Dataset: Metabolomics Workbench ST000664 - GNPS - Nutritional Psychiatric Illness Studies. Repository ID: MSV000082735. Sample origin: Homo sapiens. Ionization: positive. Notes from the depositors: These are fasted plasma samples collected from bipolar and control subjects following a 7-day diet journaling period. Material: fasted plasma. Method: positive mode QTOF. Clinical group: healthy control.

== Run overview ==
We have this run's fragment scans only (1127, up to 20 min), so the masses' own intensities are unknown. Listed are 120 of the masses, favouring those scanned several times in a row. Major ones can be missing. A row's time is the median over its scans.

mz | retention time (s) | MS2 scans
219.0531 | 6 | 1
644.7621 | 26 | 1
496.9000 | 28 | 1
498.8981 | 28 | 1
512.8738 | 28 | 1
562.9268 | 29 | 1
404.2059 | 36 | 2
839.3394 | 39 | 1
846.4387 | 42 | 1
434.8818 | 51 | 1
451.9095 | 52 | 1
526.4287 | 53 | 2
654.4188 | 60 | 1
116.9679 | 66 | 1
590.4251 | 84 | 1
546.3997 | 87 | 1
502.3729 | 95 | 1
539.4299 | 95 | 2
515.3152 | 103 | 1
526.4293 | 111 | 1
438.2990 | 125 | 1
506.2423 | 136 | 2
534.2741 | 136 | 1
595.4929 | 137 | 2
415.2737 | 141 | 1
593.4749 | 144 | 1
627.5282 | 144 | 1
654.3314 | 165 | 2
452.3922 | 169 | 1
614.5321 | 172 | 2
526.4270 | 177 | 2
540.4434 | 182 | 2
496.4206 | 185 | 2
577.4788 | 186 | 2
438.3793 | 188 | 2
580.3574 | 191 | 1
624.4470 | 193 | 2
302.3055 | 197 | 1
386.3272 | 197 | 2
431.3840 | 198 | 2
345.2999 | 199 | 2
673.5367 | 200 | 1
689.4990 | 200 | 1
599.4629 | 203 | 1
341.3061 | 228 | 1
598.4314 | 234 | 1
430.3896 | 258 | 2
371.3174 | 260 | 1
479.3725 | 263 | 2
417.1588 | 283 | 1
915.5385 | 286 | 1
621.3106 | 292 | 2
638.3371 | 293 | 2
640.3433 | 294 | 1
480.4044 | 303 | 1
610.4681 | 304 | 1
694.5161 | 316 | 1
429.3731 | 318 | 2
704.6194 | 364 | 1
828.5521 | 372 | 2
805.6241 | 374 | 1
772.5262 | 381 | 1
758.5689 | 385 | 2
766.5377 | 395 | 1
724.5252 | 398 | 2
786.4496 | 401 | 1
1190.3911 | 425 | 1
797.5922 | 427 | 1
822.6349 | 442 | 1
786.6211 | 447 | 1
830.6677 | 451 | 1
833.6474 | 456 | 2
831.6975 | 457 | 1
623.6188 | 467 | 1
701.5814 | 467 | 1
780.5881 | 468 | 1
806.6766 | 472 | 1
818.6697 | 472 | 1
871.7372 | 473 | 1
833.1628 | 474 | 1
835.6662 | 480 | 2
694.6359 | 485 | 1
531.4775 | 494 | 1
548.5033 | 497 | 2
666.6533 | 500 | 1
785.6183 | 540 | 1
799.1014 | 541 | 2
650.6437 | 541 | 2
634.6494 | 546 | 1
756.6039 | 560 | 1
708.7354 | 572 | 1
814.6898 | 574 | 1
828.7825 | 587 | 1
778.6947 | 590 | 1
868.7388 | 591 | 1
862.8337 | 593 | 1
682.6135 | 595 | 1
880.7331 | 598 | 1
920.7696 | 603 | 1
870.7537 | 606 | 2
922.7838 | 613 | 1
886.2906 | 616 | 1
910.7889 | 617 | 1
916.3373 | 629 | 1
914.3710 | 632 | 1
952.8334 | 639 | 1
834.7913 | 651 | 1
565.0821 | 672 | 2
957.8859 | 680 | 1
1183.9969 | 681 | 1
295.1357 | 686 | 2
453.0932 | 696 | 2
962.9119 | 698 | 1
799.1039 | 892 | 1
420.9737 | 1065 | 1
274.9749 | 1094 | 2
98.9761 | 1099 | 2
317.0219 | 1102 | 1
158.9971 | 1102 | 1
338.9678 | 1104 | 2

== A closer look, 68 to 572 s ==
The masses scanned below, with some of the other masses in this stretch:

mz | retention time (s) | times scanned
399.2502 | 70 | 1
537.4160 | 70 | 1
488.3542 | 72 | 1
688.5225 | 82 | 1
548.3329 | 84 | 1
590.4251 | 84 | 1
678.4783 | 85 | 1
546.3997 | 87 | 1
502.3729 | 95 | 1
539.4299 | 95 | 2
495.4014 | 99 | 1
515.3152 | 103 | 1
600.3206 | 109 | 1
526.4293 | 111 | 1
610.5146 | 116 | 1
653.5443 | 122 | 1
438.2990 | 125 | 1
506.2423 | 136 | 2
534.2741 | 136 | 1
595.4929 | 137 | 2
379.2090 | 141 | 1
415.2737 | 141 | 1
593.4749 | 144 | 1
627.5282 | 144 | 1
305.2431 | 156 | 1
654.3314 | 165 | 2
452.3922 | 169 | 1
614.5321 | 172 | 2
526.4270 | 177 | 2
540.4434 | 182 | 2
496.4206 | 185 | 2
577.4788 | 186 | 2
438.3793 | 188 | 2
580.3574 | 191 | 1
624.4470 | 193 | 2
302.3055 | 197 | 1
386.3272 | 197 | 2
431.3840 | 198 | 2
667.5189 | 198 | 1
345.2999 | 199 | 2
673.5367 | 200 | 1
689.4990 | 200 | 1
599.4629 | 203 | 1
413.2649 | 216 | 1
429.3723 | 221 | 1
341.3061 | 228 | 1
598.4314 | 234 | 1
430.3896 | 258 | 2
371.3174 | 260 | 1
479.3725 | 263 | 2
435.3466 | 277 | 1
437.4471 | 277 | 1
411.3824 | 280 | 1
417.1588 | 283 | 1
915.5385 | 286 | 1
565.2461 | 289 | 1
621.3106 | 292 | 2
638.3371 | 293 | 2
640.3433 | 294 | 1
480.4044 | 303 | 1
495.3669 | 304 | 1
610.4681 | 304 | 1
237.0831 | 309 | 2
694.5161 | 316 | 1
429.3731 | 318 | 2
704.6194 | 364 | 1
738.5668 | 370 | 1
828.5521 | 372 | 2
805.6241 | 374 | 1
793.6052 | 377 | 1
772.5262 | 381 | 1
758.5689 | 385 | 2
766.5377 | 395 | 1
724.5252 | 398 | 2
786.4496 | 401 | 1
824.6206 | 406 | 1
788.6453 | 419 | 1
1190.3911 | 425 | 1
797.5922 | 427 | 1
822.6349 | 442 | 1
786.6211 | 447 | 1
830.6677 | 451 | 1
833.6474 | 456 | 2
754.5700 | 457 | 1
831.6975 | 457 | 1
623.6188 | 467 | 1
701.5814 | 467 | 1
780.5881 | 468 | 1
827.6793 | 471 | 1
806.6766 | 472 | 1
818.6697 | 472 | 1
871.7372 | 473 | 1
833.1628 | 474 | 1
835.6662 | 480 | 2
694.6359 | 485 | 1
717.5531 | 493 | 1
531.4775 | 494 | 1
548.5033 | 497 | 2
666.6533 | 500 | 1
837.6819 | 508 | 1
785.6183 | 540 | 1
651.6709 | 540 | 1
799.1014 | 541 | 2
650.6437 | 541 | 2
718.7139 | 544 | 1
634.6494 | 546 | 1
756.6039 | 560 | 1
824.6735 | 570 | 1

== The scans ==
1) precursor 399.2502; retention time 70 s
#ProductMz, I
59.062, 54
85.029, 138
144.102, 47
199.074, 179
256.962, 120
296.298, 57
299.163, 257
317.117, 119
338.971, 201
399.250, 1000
[M+H]+ of C18H39O7P; best candidate, uncertain: Tri(butoxyethyl)phosphate, CCCCOCCOP(=O)(OCCOCCCC)OCCOCCCC.

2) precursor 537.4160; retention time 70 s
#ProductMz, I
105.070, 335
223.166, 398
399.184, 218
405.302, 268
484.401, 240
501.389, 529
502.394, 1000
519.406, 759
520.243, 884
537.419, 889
Precursor loses H2O to 519.406. Fragments with one fitting formula: 105.070 C8H9+.

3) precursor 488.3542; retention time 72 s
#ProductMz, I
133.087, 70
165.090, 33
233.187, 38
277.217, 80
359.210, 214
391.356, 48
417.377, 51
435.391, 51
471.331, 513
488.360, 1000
Ion C26H50NO7+, likely [M+NH4]+ of C26H46O7; structure open. A better scan would help confirm this. (p = 0.86).
Candidates for C26H46O7 [M+NH4]+, with the chance of each:
- CC(C)(C)CC(C)(C)c1ccc(OCCOCCOCCOCCOCCOCCO)cc1 0.43
- other 0.57
Peak formulas, by exact mass:
- 165.090 C10H13O2+
- 471.331 C26H47O7+
- 488.360 C26H50NO7+ precursor

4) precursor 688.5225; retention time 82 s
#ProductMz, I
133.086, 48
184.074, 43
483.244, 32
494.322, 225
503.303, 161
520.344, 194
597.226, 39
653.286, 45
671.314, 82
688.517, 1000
Tentative formulas, best first: C38H75NO7P+ 0.16.

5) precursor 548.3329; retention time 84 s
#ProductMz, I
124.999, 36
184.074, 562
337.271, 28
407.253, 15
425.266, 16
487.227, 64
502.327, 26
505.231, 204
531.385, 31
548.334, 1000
Tentative composition C27H51NO8P+. (p = 0.82).
Peak formulas, by exact mass:
- 184.074 C5H15NO4P+
- 502.327 C26H49NO6P+
- 548.334 C27H51NO8P+ precursor

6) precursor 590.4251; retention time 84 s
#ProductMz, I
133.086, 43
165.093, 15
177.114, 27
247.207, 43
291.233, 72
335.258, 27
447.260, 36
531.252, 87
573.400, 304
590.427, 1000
Tentatively CCCCCCCCCc1ccc(OCCOCCOCCOCCOCCOCCOCCOCCO)cc1 or a related isomer (C31H56O9, [M+NH4]+). (p = 0.52).
Candidates for C31H56O9 [M+NH4]+, with the chance of each:
- CCCCCCCCCc1ccc(OCCOCCOCCOCCOCCOCCOCCOCCO)cc1 0.43
- CCCCCCC(C)(C)c1ccc(OCCOCCOCCOCCOCCOCCOCCOCCO)cc1 0.11
- CCCCC(CCCC)c1ccc(OCCOCCOCCOCCOCCOCCOCCOCCO)cc1 0.04
- CCC(C)CCC(CC)c1ccc(OCCOCCOCCOCCOCCOCCOCCOCCO)cc1 0.04
- other 0.38
Peak formulas, by exact mass:
- 247.207 C17H27O+
- 291.233 C19H31O2+
- 447.260 C22H39O9+
- 573.400 C31H57O9+
- 590.427 C31H60NO9+ precursor

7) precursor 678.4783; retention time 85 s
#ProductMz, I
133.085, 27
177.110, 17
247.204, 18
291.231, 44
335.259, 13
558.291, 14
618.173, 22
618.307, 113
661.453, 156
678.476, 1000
Tentatively CCCCCCCCCc1ccc(OCCOCCOCCOCCOCCOCCOCCOCCOCCOCCO)cc1 or a related isomer (C35H64O11, [M+NH4]+). (p = 0.52).
Candidates for C35H64O11 [M+NH4]+, with the chance of each:
- CCCCCCCCCc1ccc(OCCOCCOCCOCCOCCOCCOCCOCCOCCOCCO)cc1 0.39
- CCCCCCC(C)(C)c1ccc(OCCOCCOCCOCCOCCOCCOCCOCCOCCOCCO)cc1 0.07
- CC(C)CCCCCCc1ccc(OCCOCCOCCOCCOCCOCCOCCOCCOCCOCCO)cc1 0.06
- CC(C)C(C)CC(C)(C)c1ccc(OCCOCCOCCOCCOCCOCCOCCOCCOCCOCCO)cc1 0.05
- CCC(C)CCC(CC)c1ccc(OCCOCCOCCOCCOCCOCCOCCOCCOCCOCCO)cc1 0.05
- other 0.38
Peak formulas, by exact mass:
- 133.085 C6H13O3+
- 291.231 C19H31O2+
- 335.259 C21H35O3+
- 661.453 C35H65O11+
- 678.476 C35H68NO11+ precursor

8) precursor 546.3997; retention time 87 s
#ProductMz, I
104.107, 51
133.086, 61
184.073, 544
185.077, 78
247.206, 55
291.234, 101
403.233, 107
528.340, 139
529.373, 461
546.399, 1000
Precursor loses NH3 to 529.373. Fragments with one fitting formula: 104.107 C5H14NO+.

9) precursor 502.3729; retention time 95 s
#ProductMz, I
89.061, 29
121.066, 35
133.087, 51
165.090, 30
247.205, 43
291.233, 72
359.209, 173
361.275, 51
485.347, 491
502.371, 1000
Ion C27H52NO7+, likely [M+NH4]+ of C27H48O7; structure open. (p = 0.90). Class: Benzene and substituted derivatives.
Candidates for C27H48O7 [M+NH4]+, with the chance of each:
- CCCCCCC(C)(C)c1ccc(OCCOCCOCCOCCOCCOCCO)cc1 0.13
- CCCCCCCCCc1ccc(OCCOCCOCCOCCOCCOCCO)cc1 0.12
- other 0.75
Peak formulas, by exact mass:
- 121.066 C8H9O+
- 165.090 C10H13O2+
- 247.205 C17H27O+
- 359.209 C18H31O7+
- 485.347 C27H49O7+
- 502.371 C27H52NO7+ precursor

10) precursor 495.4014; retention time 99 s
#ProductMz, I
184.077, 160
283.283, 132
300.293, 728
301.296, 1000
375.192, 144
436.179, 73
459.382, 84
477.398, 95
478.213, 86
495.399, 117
Tentative composition C30H55O5+. A better scan would help confirm this.

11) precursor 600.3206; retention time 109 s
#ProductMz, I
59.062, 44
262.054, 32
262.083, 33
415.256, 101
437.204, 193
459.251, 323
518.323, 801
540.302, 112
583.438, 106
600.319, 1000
Tentative formulas, best first: C30H52NO7P2+ 0.35. Precursor loses C2H4O2 to 540.302.

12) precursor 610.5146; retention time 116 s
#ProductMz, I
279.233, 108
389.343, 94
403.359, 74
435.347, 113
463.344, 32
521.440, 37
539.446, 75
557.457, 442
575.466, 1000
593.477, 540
Tentative formulas, best first: C40H68NO3+ 0.09.

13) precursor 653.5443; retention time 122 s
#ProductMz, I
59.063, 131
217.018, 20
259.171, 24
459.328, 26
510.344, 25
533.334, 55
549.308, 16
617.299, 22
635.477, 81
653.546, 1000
Tentative composition C36H74N2NaO6+. Another ion of the same compound would help confirm this.

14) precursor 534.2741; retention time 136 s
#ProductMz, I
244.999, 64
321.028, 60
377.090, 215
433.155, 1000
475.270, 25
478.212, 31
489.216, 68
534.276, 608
Tentative formulas, best first: C29H41KN3O4+ 0.53. Top candidate: [M+K]+ of C29H41N3O4. Under C29H41KN3O4+: assigned ions: 489.216 C27H34KN2O4+, 433.155 C23H26KN2O4+, 377.090 C19H18KN2O4+, 321.028 C15H10KN2O4+.

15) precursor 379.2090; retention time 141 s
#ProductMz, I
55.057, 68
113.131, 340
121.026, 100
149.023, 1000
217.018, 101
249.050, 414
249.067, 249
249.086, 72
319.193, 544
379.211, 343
Ion C21H31O6+, likely [M+H]+ of C21H30O6; structure open. A better scan would help confirm this. (p = 0.88).
Peak formulas, by exact mass:
- 113.131 C8H17+
- 149.023 C8H5O3+
- 319.193 C19H27O4+
- 379.211 C21H31O6+ precursor

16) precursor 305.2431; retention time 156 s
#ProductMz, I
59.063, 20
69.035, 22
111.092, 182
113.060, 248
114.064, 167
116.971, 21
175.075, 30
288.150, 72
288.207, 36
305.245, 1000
Tentative composition C18H34NaO2+. Another ion of the same compound would help confirm this.

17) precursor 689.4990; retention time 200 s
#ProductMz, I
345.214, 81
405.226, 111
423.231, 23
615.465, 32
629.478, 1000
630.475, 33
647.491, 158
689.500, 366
Precursor loses C2H2O to 647.491, C2H4O2 to 629.478.

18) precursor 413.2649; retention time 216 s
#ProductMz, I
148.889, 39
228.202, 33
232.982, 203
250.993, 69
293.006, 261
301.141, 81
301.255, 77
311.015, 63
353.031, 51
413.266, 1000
Tentative composition C24H38NaO4+.

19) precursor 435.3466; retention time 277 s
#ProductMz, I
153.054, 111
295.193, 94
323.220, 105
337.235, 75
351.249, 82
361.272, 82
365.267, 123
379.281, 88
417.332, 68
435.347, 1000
Tentative composition C27H47O4+.

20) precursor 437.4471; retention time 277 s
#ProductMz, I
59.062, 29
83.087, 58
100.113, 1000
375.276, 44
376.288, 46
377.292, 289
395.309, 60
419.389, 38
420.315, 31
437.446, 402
Tentative formulas, best first: C28H57N2O+ 0.09. Fragments with one fitting formula: 100.113 C6H14N+.

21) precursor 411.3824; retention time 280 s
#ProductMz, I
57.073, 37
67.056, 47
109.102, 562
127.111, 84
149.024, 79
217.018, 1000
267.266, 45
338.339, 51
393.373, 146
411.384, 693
Tentative composition C26H51O3+.

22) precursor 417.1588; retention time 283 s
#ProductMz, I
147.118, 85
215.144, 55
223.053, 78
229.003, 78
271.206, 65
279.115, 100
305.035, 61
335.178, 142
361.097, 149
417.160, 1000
Ion C19H31O6P2+, likely [M+H]+ of C19H30O6P2; structure open. (p = 0.87).
Candidates for C19H30O6P2 [M+H]+, with the chance of each:
- CC(C)(C)c1ccc(OP2OCC3(COP(O)OC3)CO2)c(C(C)(C)C)c1 0.49
- other 0.51
Peak formulas, by exact mass:
- 147.118 C11H15+
- 215.144 C15H19O+
- 223.053 C11H12O3P+
- 229.003 C5H11O6P2+
- 279.115 C15H20O3P+
- 305.035 C11H15O6P2+
- 335.178 C19H28O3P+
- 361.097 C15H23O6P2+
- 417.160 C19H31O6P2+ precursor

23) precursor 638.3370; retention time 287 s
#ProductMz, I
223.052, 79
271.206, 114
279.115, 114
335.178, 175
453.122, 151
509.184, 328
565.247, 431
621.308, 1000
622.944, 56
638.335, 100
Tentative composition C33H54NO7P2+. (p = 0.59).
Candidates for C33H50O7P2 [M+NH4]+, with the chance of each:
- CC(C)(C)c1ccc(OP2OCC3(CO2)COP(=O)(Oc2ccc(C(C)(C)C)cc2C(C)(C)C)OC3)c(C(C)(C)C)c1 0.39
- other 0.61
Peak formulas, by exact mass:
- 223.052 C11H12O3P+
- 271.206 C19H27O+
- 453.122 C21H27O7P2+
- 509.184 C25H35O7P2+
- 565.247 C29H43O7P2+
- 621.308 C33H51O7P2+
- 638.335 C33H54NO7P2+ precursor

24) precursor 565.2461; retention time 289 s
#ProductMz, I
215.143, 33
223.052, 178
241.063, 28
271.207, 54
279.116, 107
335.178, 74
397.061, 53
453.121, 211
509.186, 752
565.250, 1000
Tentative composition C29H43O7P2+. (p = 0.58).
Peak formulas, by exact mass:
- 215.143 C15H19O+
- 223.052 C11H12O3P+
- 271.207 C19H27O+
- 397.061 C17H19O7P2+
- 453.121 C21H27O7P2+
- 509.186 C25H35O7P2+
- 565.250 C29H43O7P2+ precursor

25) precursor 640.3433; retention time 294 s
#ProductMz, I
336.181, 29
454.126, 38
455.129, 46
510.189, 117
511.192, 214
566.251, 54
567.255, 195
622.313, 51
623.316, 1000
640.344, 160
Tentative formulas, best first: C31H50N3O11+ 0.27. Precursor loses NH3 to 623.316.

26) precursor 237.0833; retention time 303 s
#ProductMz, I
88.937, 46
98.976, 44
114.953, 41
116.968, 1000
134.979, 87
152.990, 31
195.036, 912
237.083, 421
Reads as inorganic or metal-containing ion. (p = 0.93)

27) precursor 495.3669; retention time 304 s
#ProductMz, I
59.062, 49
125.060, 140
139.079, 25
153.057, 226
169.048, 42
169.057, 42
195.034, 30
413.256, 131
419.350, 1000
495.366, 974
Tentative composition C29H51O6+. Another ion of the same compound would help confirm this. (p = 0.53).
Peak formulas, by exact mass:
- 125.060 C7H9O2+
- 419.350 C27H47O3+
- 495.366 C29H51O6+ precursor

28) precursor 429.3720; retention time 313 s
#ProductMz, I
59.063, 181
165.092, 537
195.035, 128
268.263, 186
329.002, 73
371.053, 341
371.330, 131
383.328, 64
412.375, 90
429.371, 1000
Ion formula C29H49O2+; adduct and structure open. A better scan would help confirm this.

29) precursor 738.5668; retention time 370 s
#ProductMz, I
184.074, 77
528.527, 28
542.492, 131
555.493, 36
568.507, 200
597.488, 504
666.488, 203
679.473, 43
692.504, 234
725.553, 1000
Tentative formulas, best first: C39H81NO9P+ 0.16.

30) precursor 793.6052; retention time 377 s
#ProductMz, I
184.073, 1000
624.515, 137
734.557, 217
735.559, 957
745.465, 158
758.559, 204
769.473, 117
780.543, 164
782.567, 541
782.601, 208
Tentatively the lipid PC 34:1;O (C42H82NO9P, [M+NH4]+). (p = 0.59).
Peak formulas, by exact mass:
- 184.073 C5H15NO4P+
- 735.559 C40H80O9P+

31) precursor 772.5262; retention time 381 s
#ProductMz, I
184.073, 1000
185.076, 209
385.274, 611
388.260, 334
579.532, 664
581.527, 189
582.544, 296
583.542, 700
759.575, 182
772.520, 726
Tentative composition C45H75NO7P+. (p = 0.68).
Peak formulas, by exact mass:
- 184.073 C5H15NO4P+
- 388.260 C20H39NO4P+
- 579.532 C37H71O4+
- 581.527 C40H69O2+
- 772.520 C45H75NO7P+ precursor

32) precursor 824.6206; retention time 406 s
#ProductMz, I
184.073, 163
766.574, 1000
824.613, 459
Ion C47H87NO8P+, likely [M+H]+ of C47H86NO8P; structure open. A better scan would help confirm this. (p = 0.71).
Peak formulas, by exact mass:
- 184.073 C5H15NO4P+
- 766.574 C44H81NO7P+
- 824.613 C47H87NO8P+ precursor

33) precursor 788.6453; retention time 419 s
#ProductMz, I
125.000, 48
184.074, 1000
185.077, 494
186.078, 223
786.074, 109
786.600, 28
Ion C45H91NO7P+, likely [M+H]+ of C45H90NO7P; structure open. A better scan would help confirm this. (p = 0.76).
Peak formulas, by exact mass:
- 125.000 C2H6O4P+
- 184.074 C5H15NO4P+

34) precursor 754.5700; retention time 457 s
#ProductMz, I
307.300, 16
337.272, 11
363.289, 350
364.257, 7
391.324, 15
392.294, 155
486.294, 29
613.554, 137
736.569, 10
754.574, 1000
Tentatively the lipid PE O-38:4 (C43H80NO7P, [M+H]+). (p = 0.60).
Peak formulas, by exact mass:
- 307.300 C21H39O+
- 363.289 C23H39O3+
- 613.554 C41H73O3+
- 754.574 C43H81NO7P+ precursor

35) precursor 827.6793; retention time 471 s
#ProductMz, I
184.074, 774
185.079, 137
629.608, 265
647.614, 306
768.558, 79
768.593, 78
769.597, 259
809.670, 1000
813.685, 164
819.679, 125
Precursor loses H2O to 809.670, C6H12O6 to 647.614.

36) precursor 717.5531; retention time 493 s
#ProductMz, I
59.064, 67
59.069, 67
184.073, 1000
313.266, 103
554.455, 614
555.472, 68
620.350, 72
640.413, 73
Tentative composition C39H78N2O7P+. (p = 0.61).
Peak formulas, by exact mass:
- 184.073 C5H15NO4P+

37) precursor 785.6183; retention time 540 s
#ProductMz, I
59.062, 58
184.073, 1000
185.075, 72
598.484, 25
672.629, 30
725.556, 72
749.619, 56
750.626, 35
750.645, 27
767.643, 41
Tentatively the lipid SM 39:3;O3 (C44H85N2O7P, [M+H]+). (p = 0.63).
Peak formulas, by exact mass:
- 184.073 C5H15NO4P+
- 725.556 C41H78N2O6P+

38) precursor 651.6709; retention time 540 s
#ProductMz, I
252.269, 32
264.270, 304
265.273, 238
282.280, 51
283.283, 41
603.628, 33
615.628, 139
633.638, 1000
Tentative formulas, best first: C42H87N2O2+ 0.08.

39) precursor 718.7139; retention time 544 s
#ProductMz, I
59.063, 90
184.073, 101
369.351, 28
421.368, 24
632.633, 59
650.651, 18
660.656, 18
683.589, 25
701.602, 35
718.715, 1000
Precursor loses C5H8 to 650.651.

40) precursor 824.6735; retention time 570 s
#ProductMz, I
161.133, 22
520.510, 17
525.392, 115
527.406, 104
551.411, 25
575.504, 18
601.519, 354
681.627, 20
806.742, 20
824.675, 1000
Tentative composition C52H90NO6+.
Peak formulas, by exact mass:
- 161.133 C12H17+
- 520.510 C34H66NO2+
- 525.392 C34H53O4+
- 551.411 C36H55O4+
- 575.504 C37H67O4+
- 601.519 C39H69O4+
- 824.675 C52H90NO6+ precursor

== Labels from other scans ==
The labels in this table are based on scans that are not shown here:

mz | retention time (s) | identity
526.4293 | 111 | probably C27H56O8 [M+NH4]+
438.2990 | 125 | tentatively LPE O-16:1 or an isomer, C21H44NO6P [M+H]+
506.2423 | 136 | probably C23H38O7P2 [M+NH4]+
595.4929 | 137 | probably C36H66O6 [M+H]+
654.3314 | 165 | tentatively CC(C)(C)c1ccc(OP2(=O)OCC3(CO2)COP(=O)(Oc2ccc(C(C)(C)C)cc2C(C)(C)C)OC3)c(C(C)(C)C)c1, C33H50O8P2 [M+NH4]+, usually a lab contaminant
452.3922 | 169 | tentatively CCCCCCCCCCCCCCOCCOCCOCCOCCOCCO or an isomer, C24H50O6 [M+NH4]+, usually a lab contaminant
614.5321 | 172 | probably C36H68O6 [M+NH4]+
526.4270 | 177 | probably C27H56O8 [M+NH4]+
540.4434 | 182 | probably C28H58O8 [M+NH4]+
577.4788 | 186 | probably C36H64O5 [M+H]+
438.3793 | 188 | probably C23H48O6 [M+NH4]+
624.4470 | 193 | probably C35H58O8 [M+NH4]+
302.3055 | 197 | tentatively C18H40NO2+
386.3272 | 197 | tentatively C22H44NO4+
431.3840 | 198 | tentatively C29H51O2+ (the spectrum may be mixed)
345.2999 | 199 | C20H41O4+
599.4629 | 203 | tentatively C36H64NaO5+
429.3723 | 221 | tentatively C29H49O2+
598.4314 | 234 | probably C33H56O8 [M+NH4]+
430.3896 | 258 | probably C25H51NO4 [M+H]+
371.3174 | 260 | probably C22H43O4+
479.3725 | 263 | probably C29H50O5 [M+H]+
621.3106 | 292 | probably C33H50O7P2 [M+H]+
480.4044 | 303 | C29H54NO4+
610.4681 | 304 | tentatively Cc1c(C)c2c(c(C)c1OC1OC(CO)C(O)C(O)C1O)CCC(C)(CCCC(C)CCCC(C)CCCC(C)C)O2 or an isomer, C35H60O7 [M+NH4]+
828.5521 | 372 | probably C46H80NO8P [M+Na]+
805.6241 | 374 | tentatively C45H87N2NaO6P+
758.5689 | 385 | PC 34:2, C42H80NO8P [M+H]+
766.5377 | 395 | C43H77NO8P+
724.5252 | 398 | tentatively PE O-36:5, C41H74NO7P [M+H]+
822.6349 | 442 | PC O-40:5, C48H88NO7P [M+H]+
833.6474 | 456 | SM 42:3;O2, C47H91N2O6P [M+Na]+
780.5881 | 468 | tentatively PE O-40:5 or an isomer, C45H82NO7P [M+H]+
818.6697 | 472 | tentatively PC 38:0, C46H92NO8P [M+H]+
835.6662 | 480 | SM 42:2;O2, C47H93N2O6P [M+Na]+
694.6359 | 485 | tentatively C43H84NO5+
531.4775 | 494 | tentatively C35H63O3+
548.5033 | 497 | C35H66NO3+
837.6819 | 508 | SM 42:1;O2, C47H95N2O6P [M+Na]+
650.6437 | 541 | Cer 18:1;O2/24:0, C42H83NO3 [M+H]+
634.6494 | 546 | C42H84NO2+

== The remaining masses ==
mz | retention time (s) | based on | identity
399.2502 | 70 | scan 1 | tentatively Tri(butoxyethyl)phosphate, C18H39O7P [M+H]+, usually a lab contaminant
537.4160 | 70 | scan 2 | unknown
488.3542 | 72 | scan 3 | probably C26H46O7 [M+NH4]+
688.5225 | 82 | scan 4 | unknown
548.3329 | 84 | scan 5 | tentatively C27H51NO8P+
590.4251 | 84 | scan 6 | tentatively CCCCCCCCCc1ccc(OCCOCCOCCOCCOCCOCCOCCOCCO)cc1 or an isomer, C31H56O9 [M+NH4]+, usually a lab contaminant
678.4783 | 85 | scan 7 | tentatively CCCCCCCCCc1ccc(OCCOCCOCCOCCOCCOCCOCCOCCOCCOCCO)cc1 or an isomer, C35H64O11 [M+NH4]+, usually a lab contaminant
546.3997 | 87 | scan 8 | unknown
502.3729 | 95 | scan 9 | probably C27H48O7 [M+NH4]+
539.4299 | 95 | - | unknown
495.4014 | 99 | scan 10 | tentatively C30H55O5+
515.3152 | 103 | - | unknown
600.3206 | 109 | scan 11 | unknown
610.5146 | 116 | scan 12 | unknown
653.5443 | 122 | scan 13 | tentatively C36H74N2NaO6+
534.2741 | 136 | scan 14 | unknown
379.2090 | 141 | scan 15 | probably C21H30O6 [M+H]+
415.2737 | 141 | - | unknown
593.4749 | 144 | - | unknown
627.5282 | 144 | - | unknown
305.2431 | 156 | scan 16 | tentatively C18H34NaO2+
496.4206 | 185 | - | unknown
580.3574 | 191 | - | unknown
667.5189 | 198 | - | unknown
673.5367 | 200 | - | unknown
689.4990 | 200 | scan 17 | unknown
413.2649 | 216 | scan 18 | tentatively C24H38NaO4+
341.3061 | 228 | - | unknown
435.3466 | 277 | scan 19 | tentatively C27H47O4+
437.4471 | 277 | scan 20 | unknown
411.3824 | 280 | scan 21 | tentatively C26H51O3+
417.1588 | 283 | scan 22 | probably C19H30O6P2 [M+H]+
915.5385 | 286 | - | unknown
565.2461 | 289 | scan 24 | tentatively C29H43O7P2+
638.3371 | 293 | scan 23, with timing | probably [M+NH4]+ of the molecule that gives 621.3106 (C33H50O7P2)
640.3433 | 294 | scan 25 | unknown
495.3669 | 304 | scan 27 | tentatively C29H51O6+
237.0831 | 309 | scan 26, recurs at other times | probably an inorganic or metal-containing ion (perhaps background, or a peak's tail)
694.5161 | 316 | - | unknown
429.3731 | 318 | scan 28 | probably C29H49O2+
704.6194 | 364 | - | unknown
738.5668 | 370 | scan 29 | unknown
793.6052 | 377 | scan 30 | tentatively PC 34:1;O, C42H82NO9P [M+NH4]+
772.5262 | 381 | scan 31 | tentatively C45H75NO7P+
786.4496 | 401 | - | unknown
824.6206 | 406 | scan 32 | probably C47H86NO8P [M+H]+
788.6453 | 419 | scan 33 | probably C45H90NO7P [M+H]+
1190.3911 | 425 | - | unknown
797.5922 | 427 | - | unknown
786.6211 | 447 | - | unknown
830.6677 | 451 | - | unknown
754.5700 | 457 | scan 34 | tentatively PE O-38:4, C43H80NO7P [M+H]+
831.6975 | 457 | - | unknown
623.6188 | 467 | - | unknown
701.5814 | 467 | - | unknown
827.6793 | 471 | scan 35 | unknown
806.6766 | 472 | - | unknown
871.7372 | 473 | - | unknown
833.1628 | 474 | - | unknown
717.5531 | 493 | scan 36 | tentatively C39H78N2O7P+
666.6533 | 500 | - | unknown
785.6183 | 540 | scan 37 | tentatively SM 39:3;O3, C44H85N2O7P [M+H]+
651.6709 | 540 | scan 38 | unknown
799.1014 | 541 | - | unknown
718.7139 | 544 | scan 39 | unknown
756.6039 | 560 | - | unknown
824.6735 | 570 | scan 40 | tentatively C52H90NO6+

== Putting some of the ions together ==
- At 292 s, 2 masses probably come from one molecule, C33H50O7P2: 621.3106 [M+H]+ and 638.3371 [M+NH4]+.